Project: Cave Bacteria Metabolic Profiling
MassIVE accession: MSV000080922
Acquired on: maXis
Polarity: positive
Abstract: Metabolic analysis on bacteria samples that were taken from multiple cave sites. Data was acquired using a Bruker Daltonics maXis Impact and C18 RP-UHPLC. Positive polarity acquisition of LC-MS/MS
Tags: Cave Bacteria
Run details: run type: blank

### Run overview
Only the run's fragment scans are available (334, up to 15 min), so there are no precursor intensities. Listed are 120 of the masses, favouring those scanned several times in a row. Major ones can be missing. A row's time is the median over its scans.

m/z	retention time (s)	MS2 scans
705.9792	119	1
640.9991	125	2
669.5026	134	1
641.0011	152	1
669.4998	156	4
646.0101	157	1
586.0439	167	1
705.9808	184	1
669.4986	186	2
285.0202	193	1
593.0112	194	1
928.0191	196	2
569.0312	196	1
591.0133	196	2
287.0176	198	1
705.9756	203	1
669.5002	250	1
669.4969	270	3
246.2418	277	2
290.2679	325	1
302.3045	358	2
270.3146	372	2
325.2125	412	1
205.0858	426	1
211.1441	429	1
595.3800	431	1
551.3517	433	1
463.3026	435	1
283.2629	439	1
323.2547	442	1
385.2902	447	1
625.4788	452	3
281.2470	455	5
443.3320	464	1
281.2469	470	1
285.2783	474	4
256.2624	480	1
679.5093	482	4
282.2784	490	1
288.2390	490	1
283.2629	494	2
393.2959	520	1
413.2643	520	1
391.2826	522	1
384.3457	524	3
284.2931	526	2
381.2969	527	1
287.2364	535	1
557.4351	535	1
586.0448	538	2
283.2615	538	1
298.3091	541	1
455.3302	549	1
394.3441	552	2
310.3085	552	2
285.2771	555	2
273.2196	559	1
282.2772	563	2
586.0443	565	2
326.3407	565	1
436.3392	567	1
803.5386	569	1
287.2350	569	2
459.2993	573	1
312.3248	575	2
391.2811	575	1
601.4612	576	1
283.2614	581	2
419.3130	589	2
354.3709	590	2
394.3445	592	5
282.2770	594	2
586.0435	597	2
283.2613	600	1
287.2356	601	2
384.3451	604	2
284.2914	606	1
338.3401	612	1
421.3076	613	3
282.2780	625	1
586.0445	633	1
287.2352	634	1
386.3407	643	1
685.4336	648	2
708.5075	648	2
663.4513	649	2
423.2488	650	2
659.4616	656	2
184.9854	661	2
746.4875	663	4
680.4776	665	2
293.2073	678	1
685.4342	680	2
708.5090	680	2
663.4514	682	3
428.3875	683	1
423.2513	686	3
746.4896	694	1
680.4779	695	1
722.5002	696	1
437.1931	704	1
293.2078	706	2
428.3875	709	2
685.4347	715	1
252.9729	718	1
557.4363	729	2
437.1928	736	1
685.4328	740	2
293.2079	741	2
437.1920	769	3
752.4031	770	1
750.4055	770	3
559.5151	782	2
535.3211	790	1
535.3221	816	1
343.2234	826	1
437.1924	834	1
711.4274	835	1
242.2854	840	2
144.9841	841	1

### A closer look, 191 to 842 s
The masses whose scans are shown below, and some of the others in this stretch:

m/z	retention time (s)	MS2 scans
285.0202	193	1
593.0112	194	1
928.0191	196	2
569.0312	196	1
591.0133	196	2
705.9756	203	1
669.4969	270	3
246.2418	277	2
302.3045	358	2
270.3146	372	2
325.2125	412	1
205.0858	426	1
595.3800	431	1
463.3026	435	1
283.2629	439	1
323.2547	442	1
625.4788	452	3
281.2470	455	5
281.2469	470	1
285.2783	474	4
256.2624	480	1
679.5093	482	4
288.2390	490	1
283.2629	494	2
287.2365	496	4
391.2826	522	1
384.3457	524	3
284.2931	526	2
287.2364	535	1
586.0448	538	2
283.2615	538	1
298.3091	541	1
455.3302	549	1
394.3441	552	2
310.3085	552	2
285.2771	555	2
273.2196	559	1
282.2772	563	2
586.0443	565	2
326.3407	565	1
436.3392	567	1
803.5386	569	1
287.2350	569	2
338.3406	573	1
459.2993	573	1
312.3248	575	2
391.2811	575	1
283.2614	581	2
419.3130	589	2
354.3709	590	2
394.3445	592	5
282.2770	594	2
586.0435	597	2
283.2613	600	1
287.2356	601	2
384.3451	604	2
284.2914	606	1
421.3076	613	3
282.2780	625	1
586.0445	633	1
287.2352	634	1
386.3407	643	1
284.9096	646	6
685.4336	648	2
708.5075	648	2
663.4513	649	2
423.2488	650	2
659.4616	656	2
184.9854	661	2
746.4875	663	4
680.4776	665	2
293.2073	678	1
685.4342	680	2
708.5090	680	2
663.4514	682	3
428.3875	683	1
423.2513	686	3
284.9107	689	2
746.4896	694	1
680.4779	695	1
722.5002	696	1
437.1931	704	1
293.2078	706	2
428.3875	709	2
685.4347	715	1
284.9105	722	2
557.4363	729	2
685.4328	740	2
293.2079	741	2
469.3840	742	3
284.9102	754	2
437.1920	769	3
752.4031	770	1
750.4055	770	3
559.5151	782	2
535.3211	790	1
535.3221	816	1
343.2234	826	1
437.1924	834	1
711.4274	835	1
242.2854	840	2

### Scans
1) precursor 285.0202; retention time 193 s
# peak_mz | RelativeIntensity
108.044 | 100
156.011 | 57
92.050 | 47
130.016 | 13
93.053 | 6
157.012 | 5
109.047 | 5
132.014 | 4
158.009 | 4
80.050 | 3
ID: C10H9ClN4O2S, seen as [M+H]+. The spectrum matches Sulfachloropyridazine, Nc1ccc(S(=O)(=O)Nc2ccc(Cl)nn2)cc1 (MSI level 2). Compound class: Benzene and substituted derivatives.
Peak formulas, by exact mass: 92.050 C6H6N+ (*c1ccc(N)cc1); 108.044 C6H6NO+; 130.016 C4H5ClN3+ (*Nc1ccc(Cl)nn1); 156.011 C6H6NO2S+ (*S(=O)(=O)c1ccc(N)cc1)

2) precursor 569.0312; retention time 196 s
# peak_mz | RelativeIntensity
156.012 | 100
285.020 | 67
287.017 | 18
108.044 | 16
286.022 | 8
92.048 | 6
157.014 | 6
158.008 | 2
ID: Comes out with scan 1, and together they fit one molecule, C10H9ClN4O2S, as [M+H]+ there and [2M+H]+ here. That would make the ion C20H19Cl2N8O4S2+.
Peak formulas, by exact mass: 92.048 C6H6N+; 108.044 C6H6NO+

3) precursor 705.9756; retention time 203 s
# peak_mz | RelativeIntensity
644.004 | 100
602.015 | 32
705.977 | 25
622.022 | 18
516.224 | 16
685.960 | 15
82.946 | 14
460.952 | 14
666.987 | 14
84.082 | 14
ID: Low-mass fragments fit 84.082 C5H10N+.

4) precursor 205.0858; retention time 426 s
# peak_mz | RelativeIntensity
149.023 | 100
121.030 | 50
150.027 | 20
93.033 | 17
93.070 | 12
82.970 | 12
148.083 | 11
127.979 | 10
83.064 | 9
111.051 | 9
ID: Ion formula C12H13O3+; adduct and structure open. (p = 0.94).
Peak formulas, by exact mass: 93.033 C6H5O+; 93.070 C7H9+; 121.030 C7H5O2+ (C5H8O lost); 149.023 C8H5O3+ (C4H8 lost)

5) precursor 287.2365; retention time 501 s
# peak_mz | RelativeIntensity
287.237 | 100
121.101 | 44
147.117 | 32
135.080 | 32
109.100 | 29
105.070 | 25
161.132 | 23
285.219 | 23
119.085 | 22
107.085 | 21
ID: Ion formula C20H31O+; adduct and structure open. (p = 0.98).
Peak formulas, by exact mass: 105.070 C8H9+; 107.085 C8H11+; 109.100 C8H13+; 119.085 C9H11+; 121.101 C9H13+; 135.080 C9H11O+; 147.117 C11H15+; 161.132 C12H17+; 287.237 C20H31O+ (precursor)

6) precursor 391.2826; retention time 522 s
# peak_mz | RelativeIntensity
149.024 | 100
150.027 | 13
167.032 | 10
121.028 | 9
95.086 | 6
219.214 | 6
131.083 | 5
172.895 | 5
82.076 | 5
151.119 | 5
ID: Likely formula C24H38O4 ([M+H]+, ion C24H39O4+). (p = 0.91).
Peak formulas, by exact mass: 95.086 C7H11+; 121.028 C7H5O2+; 149.024 C8H5O3+; 167.032 C8H7O4+

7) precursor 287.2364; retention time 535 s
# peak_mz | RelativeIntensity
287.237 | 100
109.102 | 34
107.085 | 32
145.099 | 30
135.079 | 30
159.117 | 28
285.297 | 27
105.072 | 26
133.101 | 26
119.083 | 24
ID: Ion formula C20H31O+; adduct and structure open. (p = 0.95).
Peak formulas, by exact mass: 107.085 C8H11+; 109.102 C8H13+; 133.101 C10H13+; 135.079 C9H11O+; 145.099 C11H13+; 159.117 C12H15+; 287.237 C20H31O+ (precursor)

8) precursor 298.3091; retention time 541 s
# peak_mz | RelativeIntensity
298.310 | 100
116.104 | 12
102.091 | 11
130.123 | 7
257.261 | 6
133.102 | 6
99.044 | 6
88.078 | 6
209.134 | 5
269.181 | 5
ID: Best ion formula, uncertain: C19H40NO+.

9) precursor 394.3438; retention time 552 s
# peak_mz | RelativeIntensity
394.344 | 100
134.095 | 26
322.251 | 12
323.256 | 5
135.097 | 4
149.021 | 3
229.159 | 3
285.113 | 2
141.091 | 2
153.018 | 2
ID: [M+H]+ of C28H43N, probably DODPA, CC(C)(C)CC(C)(C)c1ccc(Nc2ccc(C(C)(C)CC(C)(C)C)cc2)cc1. A better scan would help confirm this. (p = 0.78).
Structure candidates for C28H43N [M+H]+, most likely first: 0.78 DODPA, CC(C)(C)CC(C)(C)c1ccc(Nc2ccc(C(C)(C)CC(C)(C)C)cc2)cc1; 0.22 not listed
Peak formulas, by exact mass: 134.095 C9H12N+; 322.251 C23H32N+ (*C(C)(C)c1ccc(Nc2ccc(C(C)(C)CC(C)(C)C)cc2)cc1); 394.344 C28H44N+ (precursor)

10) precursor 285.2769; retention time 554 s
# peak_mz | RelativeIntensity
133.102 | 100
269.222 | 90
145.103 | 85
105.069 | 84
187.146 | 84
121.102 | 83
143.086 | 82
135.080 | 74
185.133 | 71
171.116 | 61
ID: Best ion formula, uncertain: C18H37O2+. A better scan would help confirm this. Much of the strong signal is not assigned to this ion.

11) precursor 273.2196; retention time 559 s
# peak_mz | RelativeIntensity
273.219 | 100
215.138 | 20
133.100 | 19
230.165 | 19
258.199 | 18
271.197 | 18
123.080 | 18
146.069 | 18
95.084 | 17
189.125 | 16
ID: Best ion formula, uncertain: C19H29O+. A better scan would help confirm this.

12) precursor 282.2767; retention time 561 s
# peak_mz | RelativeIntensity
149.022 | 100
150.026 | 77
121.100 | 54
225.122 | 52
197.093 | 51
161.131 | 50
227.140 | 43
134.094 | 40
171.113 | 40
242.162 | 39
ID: No confident match or formula.

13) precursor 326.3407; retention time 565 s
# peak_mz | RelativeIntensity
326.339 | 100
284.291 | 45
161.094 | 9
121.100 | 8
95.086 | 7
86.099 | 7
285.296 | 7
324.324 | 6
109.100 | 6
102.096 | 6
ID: Best ion formula, uncertain: C21H44NO+. A better scan would help confirm this.

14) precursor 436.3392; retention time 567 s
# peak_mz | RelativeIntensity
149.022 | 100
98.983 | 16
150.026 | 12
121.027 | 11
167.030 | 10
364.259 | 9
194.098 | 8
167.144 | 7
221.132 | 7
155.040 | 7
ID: Best ion formula, uncertain: C26H46NO4+. A better scan would help confirm this. (p = 0.85).
Structure candidates for C26H42O4 [M+NH4]+, most likely first: 0.13 Diisononyl phthalate, CC(C)CCCCCCOC(=O)c1ccccc1C(=O)OCCCCCCC(C)C; 0.05 Octyl decyl phthalate, CCCCCCCCCCOC(=O)c1ccccc1C(=O)OCCCCCCCC; 0.05 Dinonyl phthalate, CCCCCCCCCOC(=O)c1ccccc1C(=O)OCCCCCCCCC; 0.77 not listed
Peak formulas, by exact mass: 149.022 C8H5O3+; 167.144 C11H19O+; 194.098 C14H12N+; 221.132 C17H17+

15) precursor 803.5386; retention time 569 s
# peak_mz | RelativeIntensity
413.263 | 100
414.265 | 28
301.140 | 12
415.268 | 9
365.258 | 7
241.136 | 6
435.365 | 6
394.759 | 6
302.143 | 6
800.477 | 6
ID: Best ion formula, uncertain: C48H76NaO8+. (p = 0.60).
Peak formulas, by exact mass: 301.140 C16H22NaO4+; 413.263 C24H38NaO4+

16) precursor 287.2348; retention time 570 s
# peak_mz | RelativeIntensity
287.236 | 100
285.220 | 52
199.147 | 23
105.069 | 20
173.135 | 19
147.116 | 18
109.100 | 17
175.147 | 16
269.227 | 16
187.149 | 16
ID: Best ion formula, uncertain: C20H31O+. (p = 0.84).
Peak formulas, by exact mass: 105.069 C8H9+; 109.100 C8H13+; 147.116 C11H15+; 175.147 C13H19+; 187.149 C14H19+; 199.147 C15H19+ (C5H12O lost); 269.227 C20H29+ (H2O lost); 287.236 C20H31O+ (precursor)

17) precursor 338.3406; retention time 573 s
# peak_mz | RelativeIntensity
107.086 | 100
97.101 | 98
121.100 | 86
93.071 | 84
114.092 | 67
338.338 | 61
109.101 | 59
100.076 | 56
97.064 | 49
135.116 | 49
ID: Likely formula C22H43NO ([M+H]+, ion C22H44NO+). (p = 0.95). Likely class: Fatty Acyls.
Peak formulas, by exact mass: 93.071 C7H9+; 97.064 C6H9O+; 97.101 C7H13+; 100.076 C5H10NO+; 107.086 C8H11+; 109.101 C8H13+; 114.092 C6H12NO+; 121.100 C9H13+; 135.116 C10H15+

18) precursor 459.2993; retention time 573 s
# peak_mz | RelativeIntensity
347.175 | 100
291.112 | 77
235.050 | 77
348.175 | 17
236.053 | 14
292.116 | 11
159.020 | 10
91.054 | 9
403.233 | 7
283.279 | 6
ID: Likely formula C28H43O3P ([M+H]+, ion C28H44O3P+). (p = 0.88). Likely class: Benzene and substituted derivatives.
Structure candidates for C28H43O3P [M+H]+, most likely first: 0.49 bis(2,4-ditert-butylphenyl) hydrogen phosphite, CC(C)(C)c1ccc(OP(O)Oc2ccc(C(C)(C)C)cc2C(C)(C)C)c(C(C)(C)C)c1; 0.03 bis(3,5-ditert-butylphenyl) hydrogen phosphite, CC(C)(C)c1cc(OP(O)Oc2cc(C(C)(C)C)cc(C(C)(C)C)c2)cc(C(C)(C)C)c1; 0.03 bis(3,4-ditert-butylphenyl) hydrogen phosphite, CC(C)(C)c1ccc(OP(O)Oc2ccc(C(C)(C)C)c(C(C)(C)C)c2)cc1C(C)(C)C; 0.45 not listed
Peak formulas, by exact mass: 91.054 C7H7+; 159.020 C6H8O3P+; 235.050 C12H12O3P+; 291.112 C16H20O3P+; 347.175 C20H28O3P+

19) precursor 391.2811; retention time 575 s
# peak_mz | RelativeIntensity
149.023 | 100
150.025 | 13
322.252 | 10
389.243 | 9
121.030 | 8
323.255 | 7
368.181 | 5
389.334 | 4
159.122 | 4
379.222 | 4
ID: Likely formula C24H38O4 ([M+H]+, ion C24H39O4+). (p = 0.88). Likely class: Benzene and substituted derivatives.
Structure candidates for C24H38O4 [M+H]+, most likely first: 0.08 2-O-octan-3-yl 1-O-octyl benzene-1,2-dicarboxylate, CCCCCCCCOC(=O)c1ccccc1C(=O)OC(CC)CCCCC; 0.04 2-hexadecoxycarbonylbenzoic acid, CCCCCCCCCCCCCCCCOC(=O)c1ccccc1C(=O)O; 0.04 Dioctyl Phthalate, CCCCCCCCOC(=O)c1ccccc1C(=O)OCCCCCCCC; 0.84 not listed
Peak formulas, by exact mass: 121.030 C7H5O2+; 149.023 C8H5O3+; 323.255 C20H35O3+ (C4H4O lost)

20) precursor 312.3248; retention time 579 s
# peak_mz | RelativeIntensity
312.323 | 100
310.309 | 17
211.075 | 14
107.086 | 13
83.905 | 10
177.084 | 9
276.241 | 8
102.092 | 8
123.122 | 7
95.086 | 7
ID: Best ion formula, uncertain: C20H42NO+. A better scan would help confirm this.

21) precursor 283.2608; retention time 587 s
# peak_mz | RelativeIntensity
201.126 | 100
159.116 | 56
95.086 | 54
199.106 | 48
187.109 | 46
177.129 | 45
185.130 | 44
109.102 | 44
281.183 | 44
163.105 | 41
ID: Best ion formula, uncertain: C18H35O2+. A better scan would help confirm this. Much of the strong signal is not assigned to this ion.

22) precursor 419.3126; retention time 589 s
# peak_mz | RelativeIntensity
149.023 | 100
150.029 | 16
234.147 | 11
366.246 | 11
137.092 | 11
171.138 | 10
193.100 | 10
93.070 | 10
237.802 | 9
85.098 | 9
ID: Best ion formula, uncertain: C26H43O4+. A better scan would help confirm this. (p = 0.79).
Peak formulas, by exact mass: 93.070 C7H9+; 149.023 C8H5O3+; 171.138 C10H19O2+; 193.100 C15H13+

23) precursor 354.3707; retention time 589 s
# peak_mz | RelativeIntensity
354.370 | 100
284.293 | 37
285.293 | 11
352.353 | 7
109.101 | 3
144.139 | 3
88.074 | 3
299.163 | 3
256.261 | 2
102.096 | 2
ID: Likely formula C23H47NO ([M+H]+, ion C23H48NO+). (p = 0.80).
Structure candidates for C23H47NO [M+H]+, most likely first: 0.07 amylamine-C18:0, CCCCCCCCCCCCCCCCCC(=O)NCCCCC; 0.05 N-(3-methylbutyl)octadecanamide, CCCCCCCCCCCCCCCCCC(=O)NCCC(C)C; 0.88 not listed
Peak formulas, by exact mass: 109.101 C8H13+; 144.139 C8H18NO+; 256.261 C16H34NO+ (C7H14 lost); 284.293 C18H38NO+ (C5H10 lost); 354.370 C23H48NO+ (precursor)

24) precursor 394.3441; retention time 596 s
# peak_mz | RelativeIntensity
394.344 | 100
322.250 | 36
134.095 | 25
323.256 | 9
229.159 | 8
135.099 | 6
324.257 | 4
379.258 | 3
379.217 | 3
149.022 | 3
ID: Likely formula C28H43N ([M+H]+, ion C28H44N+). (p = 0.82).
Structure candidates for C28H43N [M+H]+, most likely first: 0.23 DODPA, CC(C)(C)CC(C)(C)c1ccc(Nc2ccc(C(C)(C)CC(C)(C)C)cc2)cc1; 0.77 not listed
Peak formulas, by exact mass: 134.095 C9H12N+; 322.250 C23H32N+ (C5H12 lost); 394.344 C28H44N+ (precursor)

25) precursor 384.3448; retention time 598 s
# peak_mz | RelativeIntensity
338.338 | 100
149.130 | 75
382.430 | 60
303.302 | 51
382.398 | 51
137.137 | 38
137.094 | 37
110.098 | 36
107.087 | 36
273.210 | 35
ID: Mass differences fit CH2O2 to 338.338. Low-mass fragments fit 110.098 C7H12N+, 107.087 C8H11+.

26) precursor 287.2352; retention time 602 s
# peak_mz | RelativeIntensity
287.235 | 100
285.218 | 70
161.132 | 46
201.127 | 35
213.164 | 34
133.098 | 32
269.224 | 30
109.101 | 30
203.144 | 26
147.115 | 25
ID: Ion formula C20H31O+; adduct and structure open. (p = 1.00).
Peak formulas, by exact mass: 109.101 C8H13+; 147.115 C11H15+; 161.132 C12H17+; 201.127 C14H17O+ (C6H14 lost); 203.144 C14H19O+ (C6H12 lost); 213.164 C16H21+ (C4H10O lost); 269.224 C20H29+ (H2O lost); 287.235 C20H31O+ (precursor)

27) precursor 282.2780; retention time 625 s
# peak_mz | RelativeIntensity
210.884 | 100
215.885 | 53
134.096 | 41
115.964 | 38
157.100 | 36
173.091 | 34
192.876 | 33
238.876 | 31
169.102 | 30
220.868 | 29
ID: No confident match or formula.

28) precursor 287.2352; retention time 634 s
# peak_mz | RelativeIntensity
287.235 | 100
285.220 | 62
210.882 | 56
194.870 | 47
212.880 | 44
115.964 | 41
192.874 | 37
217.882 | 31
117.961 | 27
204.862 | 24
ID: Best ion formula, uncertain: C20H31O+. A better scan would help confirm this. Much of the strong signal is not assigned to this ion.

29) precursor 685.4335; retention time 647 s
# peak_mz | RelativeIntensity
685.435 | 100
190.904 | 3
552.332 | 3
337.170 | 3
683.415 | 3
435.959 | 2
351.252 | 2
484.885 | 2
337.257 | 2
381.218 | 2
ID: Best ion formula, uncertain: C42H63NaO4P+. This ion alone may not settle the call.

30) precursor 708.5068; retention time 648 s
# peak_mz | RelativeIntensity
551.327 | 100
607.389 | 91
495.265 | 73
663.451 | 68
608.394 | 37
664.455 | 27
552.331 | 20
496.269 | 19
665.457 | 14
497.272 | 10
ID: Mass differences fit C2H7N to 663.451. Candidate ion formulas, none certain: C40H70NO9+ 0.13.

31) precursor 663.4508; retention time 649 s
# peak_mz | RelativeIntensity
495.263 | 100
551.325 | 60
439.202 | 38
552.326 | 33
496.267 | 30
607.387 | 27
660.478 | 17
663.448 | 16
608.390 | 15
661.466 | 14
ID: [M+H]+ of C42H63O4P, probably Tris(2,4-di-tert-butylphenyl)phosphate, CC(C)(C)c1ccc(OP(=O)(Oc2ccc(C(C)(C)C)cc2C(C)(C)C)Oc2ccc(C(C)(C)C)cc2C(C)(C)C)c(C(C)(C)C)c1. (p = 0.80). Likely class: Organic phosphoric acids and derivatives.
Structure candidates for C42H63O4P [M+H]+, most likely first: 0.80 Tris(2,4-di-tert-butylphenyl)phosphate, CC(C)(C)c1ccc(OP(=O)(Oc2ccc(C(C)(C)C)cc2C(C)(C)C)Oc2ccc(C(C)(C)C)cc2C(C)(C)C)c(C(C)(C)C)c1; 0.20 not listed
Peak formulas, by exact mass: 439.202 C26H32O4P+; 495.263 C30H40O4P+; 551.325 C34H48O4P+; 607.387 C38H56O4P+ (C4H8 lost); 663.448 C42H64O4P+ (precursor)

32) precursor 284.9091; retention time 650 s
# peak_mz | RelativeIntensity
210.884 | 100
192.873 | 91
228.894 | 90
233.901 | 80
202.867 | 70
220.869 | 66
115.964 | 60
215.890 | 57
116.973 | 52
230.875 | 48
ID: Likely inorganic or metal-containing ion. (p = 0.80)

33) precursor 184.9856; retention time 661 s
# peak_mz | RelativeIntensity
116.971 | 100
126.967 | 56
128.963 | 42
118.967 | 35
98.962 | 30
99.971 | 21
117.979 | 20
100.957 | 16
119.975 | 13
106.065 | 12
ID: Likely inorganic or metal-containing ion. (p = 0.80)

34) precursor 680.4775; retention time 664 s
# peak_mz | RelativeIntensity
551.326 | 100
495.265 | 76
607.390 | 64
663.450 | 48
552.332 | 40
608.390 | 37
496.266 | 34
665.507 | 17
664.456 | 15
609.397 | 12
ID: Best ion formula, uncertain: C42H67NO4P+. (p = 0.57).
Peak formulas, by exact mass: 495.265 C30H40O4P+; 551.326 C34H48O4P+; 607.390 C38H56O4P+ (C4H11N lost); 608.390 C37H55NO4P+ (C5H12 lost); 663.450 C42H64O4P+ (NH3 lost)

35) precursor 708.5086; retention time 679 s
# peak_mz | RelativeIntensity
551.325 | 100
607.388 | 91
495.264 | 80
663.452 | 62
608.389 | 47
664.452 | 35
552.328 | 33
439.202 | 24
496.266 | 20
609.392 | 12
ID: Mass differences fit C2H7N to 663.452. Candidate ion formulas, none certain: C40H70NO9+ 0.09.

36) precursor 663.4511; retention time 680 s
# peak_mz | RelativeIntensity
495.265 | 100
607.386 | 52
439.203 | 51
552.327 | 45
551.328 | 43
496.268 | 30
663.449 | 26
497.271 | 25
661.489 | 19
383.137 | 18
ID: [M+H]+ of C42H63O4P. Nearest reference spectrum Tris(2,4-di-tert-butylphenyl)phosphate, CC(C)(C)c1ccc(OP(=O)(Oc2ccc(C(C)(C)C)cc2C(C)(C)C)Oc2ccc(C(C)(C)C)cc2C(C)(C)C)c(C(C)(C)C)c1; the fit is partial, so an isomer is as likely. Compound class: Organic acids and derivatives > Organic phosphoric acids and derivatives.
Peak formulas, by exact mass: 383.137 C22H24O4P+; 439.203 C26H32O4P+; 495.265 C30H40O4P+; 551.328 C34H48O4P+; 663.449 C42H64O4P+ (precursor)

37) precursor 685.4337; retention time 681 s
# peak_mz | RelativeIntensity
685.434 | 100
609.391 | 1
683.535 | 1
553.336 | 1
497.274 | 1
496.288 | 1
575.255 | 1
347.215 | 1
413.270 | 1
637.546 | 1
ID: Appears at about the same time as scan 36, and together they fit one molecule, C42H63O4P, as [M+H]+ there and [M+Na]+ here. So this ion is probably C42H63NaO4P+.

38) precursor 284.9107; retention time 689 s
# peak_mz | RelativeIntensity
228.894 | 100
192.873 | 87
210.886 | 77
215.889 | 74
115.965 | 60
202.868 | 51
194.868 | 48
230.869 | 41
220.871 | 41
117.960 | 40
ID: Likely inorganic or metal-containing ion. (p = 0.80)

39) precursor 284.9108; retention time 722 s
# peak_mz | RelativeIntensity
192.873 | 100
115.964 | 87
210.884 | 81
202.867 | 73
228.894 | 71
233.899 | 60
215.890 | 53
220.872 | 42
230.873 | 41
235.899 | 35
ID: Likely inorganic or metal-containing ion. A better scan would help confirm this. (p = 0.72)

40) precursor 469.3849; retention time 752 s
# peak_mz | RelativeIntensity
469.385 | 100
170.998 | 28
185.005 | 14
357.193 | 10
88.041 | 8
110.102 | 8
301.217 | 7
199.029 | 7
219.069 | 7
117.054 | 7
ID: Low-mass fragments fit 117.054 C5H9O3+, 88.041 C3H6NO2+.

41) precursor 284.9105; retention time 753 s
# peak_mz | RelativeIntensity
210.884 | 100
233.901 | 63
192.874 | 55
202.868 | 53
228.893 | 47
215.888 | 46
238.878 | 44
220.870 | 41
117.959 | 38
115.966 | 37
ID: Likely inorganic or metal-containing ion. (p = 0.80)

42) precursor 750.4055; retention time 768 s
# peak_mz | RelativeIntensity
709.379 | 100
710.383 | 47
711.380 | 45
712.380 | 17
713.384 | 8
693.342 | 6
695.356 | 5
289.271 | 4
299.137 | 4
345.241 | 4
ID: Candidate ion formulas, none certain: C39H60NO13+ 0.14.

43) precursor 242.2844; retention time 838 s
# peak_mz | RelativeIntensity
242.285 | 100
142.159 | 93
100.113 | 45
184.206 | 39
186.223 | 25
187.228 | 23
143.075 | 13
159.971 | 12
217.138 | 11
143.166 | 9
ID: Ion formula C16H36N+; adduct and structure open. A better scan would help confirm this. (p = 0.96).
Peak formulas, by exact mass: 100.113 C6H14N+; 142.159 C9H20N+; 184.206 C12H26N+ (C4H10 lost); 186.223 C12H28N+ (C4H8 lost); 242.285 C16H36N+ (precursor)

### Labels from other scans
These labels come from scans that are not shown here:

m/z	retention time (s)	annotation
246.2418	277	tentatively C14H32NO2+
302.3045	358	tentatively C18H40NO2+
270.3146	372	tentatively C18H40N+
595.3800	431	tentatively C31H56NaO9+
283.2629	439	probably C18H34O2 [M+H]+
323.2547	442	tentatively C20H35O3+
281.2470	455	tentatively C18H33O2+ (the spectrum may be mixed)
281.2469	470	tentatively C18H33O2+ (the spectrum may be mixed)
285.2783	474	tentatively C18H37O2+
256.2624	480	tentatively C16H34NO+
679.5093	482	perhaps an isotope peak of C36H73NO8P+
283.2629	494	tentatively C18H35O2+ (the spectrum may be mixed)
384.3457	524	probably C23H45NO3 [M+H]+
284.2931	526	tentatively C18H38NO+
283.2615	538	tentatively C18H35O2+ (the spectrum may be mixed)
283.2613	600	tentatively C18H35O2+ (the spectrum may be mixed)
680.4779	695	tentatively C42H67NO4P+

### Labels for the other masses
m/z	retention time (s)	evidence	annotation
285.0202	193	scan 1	putatively Sulfachloropyridazine, C10H9ClN4O2S [M+H]+, often an added standard
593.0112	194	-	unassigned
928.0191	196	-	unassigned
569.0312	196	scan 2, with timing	probably [2M+H]+ of the molecule that gives 285.0202 (putatively Sulfachloropyridazine), often an added standard
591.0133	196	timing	probably [2M+Na]+ of the molecule that gives 285.0202 (putatively Sulfachloropyridazine), often an added standard
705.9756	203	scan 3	unassigned
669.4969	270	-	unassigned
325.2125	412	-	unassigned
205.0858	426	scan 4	C12H13O3+
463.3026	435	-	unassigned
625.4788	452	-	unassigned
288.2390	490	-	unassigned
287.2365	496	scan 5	C20H31O+
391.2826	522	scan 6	probably C24H38O4 [M+H]+
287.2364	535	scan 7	C20H31O+
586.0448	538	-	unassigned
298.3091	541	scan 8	tentatively C19H40NO+
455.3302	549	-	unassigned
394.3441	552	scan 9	likely DODPA, C28H43N [M+H]+, usually a lab contaminant
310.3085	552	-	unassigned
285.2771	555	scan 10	tentatively C18H37O2+ (the spectrum may be mixed)
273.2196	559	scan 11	tentatively C19H29O+
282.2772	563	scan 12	unassigned
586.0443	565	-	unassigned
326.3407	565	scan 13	tentatively C21H44NO+
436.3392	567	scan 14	tentatively C26H46NO4+
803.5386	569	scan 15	tentatively C48H76NaO8+
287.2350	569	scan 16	tentatively C20H31O+
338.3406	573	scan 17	probably C22H43NO [M+H]+
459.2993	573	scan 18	probably C28H43O3P [M+H]+
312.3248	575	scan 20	tentatively C20H42NO+
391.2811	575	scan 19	probably C24H38O4 [M+H]+
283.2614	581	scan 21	tentatively C18H35O2+ (the spectrum may be mixed)
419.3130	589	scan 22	tentatively C26H43O4+
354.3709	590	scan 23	probably C23H47NO [M+H]+
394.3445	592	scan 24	probably C28H43N [M+H]+
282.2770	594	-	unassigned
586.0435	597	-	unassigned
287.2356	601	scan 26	C20H31O+
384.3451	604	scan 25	unassigned
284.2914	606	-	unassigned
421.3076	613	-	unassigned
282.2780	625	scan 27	unassigned
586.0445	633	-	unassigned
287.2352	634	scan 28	tentatively C20H31O+ (the spectrum may be mixed)
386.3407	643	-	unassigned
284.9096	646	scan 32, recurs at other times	probably an inorganic or metal-containing ion (perhaps background, or a peak's tail)
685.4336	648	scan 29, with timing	probably [M+Na]+ of the molecule that gives 663.4513 (likely Tris(2,4-di-tert-butylphenyl)phosphate), usually a lab contaminant
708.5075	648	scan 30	unassigned
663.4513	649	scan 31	likely Tris(2,4-di-tert-butylphenyl)phosphate, C42H63O4P [M+H]+, usually a lab contaminant
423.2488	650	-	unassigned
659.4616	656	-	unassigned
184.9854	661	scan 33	probably an inorganic or metal-containing ion
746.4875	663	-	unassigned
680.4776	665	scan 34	tentatively C42H67NO4P+
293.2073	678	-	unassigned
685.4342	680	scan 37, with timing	probably [M+Na]+ of the molecule that gives 663.4514 (tentatively Tris(2,4-di-tert-butylphenyl)phosphate or an isomer), usually a lab contaminant
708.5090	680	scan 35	unassigned
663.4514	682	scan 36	tentatively Tris(2,4-di-tert-butylphenyl)phosphate or an isomer, C42H63O4P [M+H]+, usually a lab contaminant
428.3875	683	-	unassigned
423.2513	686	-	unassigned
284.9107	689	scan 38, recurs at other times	probably an inorganic or metal-containing ion (perhaps background, or a peak's tail)
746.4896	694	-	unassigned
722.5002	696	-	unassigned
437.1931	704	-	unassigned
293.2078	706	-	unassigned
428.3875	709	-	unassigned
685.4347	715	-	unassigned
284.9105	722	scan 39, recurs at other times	probably an inorganic or metal-containing ion (perhaps background, or a peak's tail)
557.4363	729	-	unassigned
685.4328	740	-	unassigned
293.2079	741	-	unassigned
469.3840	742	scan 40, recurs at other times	unassigned (perhaps background, or a peak's tail)
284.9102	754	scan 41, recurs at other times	probably an inorganic or metal-containing ion (perhaps background, or a peak's tail)
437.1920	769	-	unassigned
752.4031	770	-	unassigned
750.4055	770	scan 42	unassigned
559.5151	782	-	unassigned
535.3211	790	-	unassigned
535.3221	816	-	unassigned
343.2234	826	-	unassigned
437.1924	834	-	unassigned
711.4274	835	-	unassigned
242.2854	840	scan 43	probably C16H36N+

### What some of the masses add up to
- At 193 s, 3 masses probably come from one molecule, putatively Sulfachloropyridazine (C10H9ClN4O2S), often an added standard: 285.0202 [M+H]+, 569.0312 [2M+H]+ and 591.0133 [2M+Na]+.
- At 649 s, 2 masses probably come from one molecule, likely Tris(2,4-di-tert-butylphenyl)phosphate (C42H63O4P), usually a lab contaminant: 663.4513 [M+H]+ and 685.4336 [M+Na]+.
- At 682 s, 2 masses probably come from one molecule, tentatively Tris(2,4-di-tert-butylphenyl)phosphate or an isomer (C42H63O4P), usually a lab contaminant: 663.4514 [M+H]+ and 685.4342 [M+Na]+.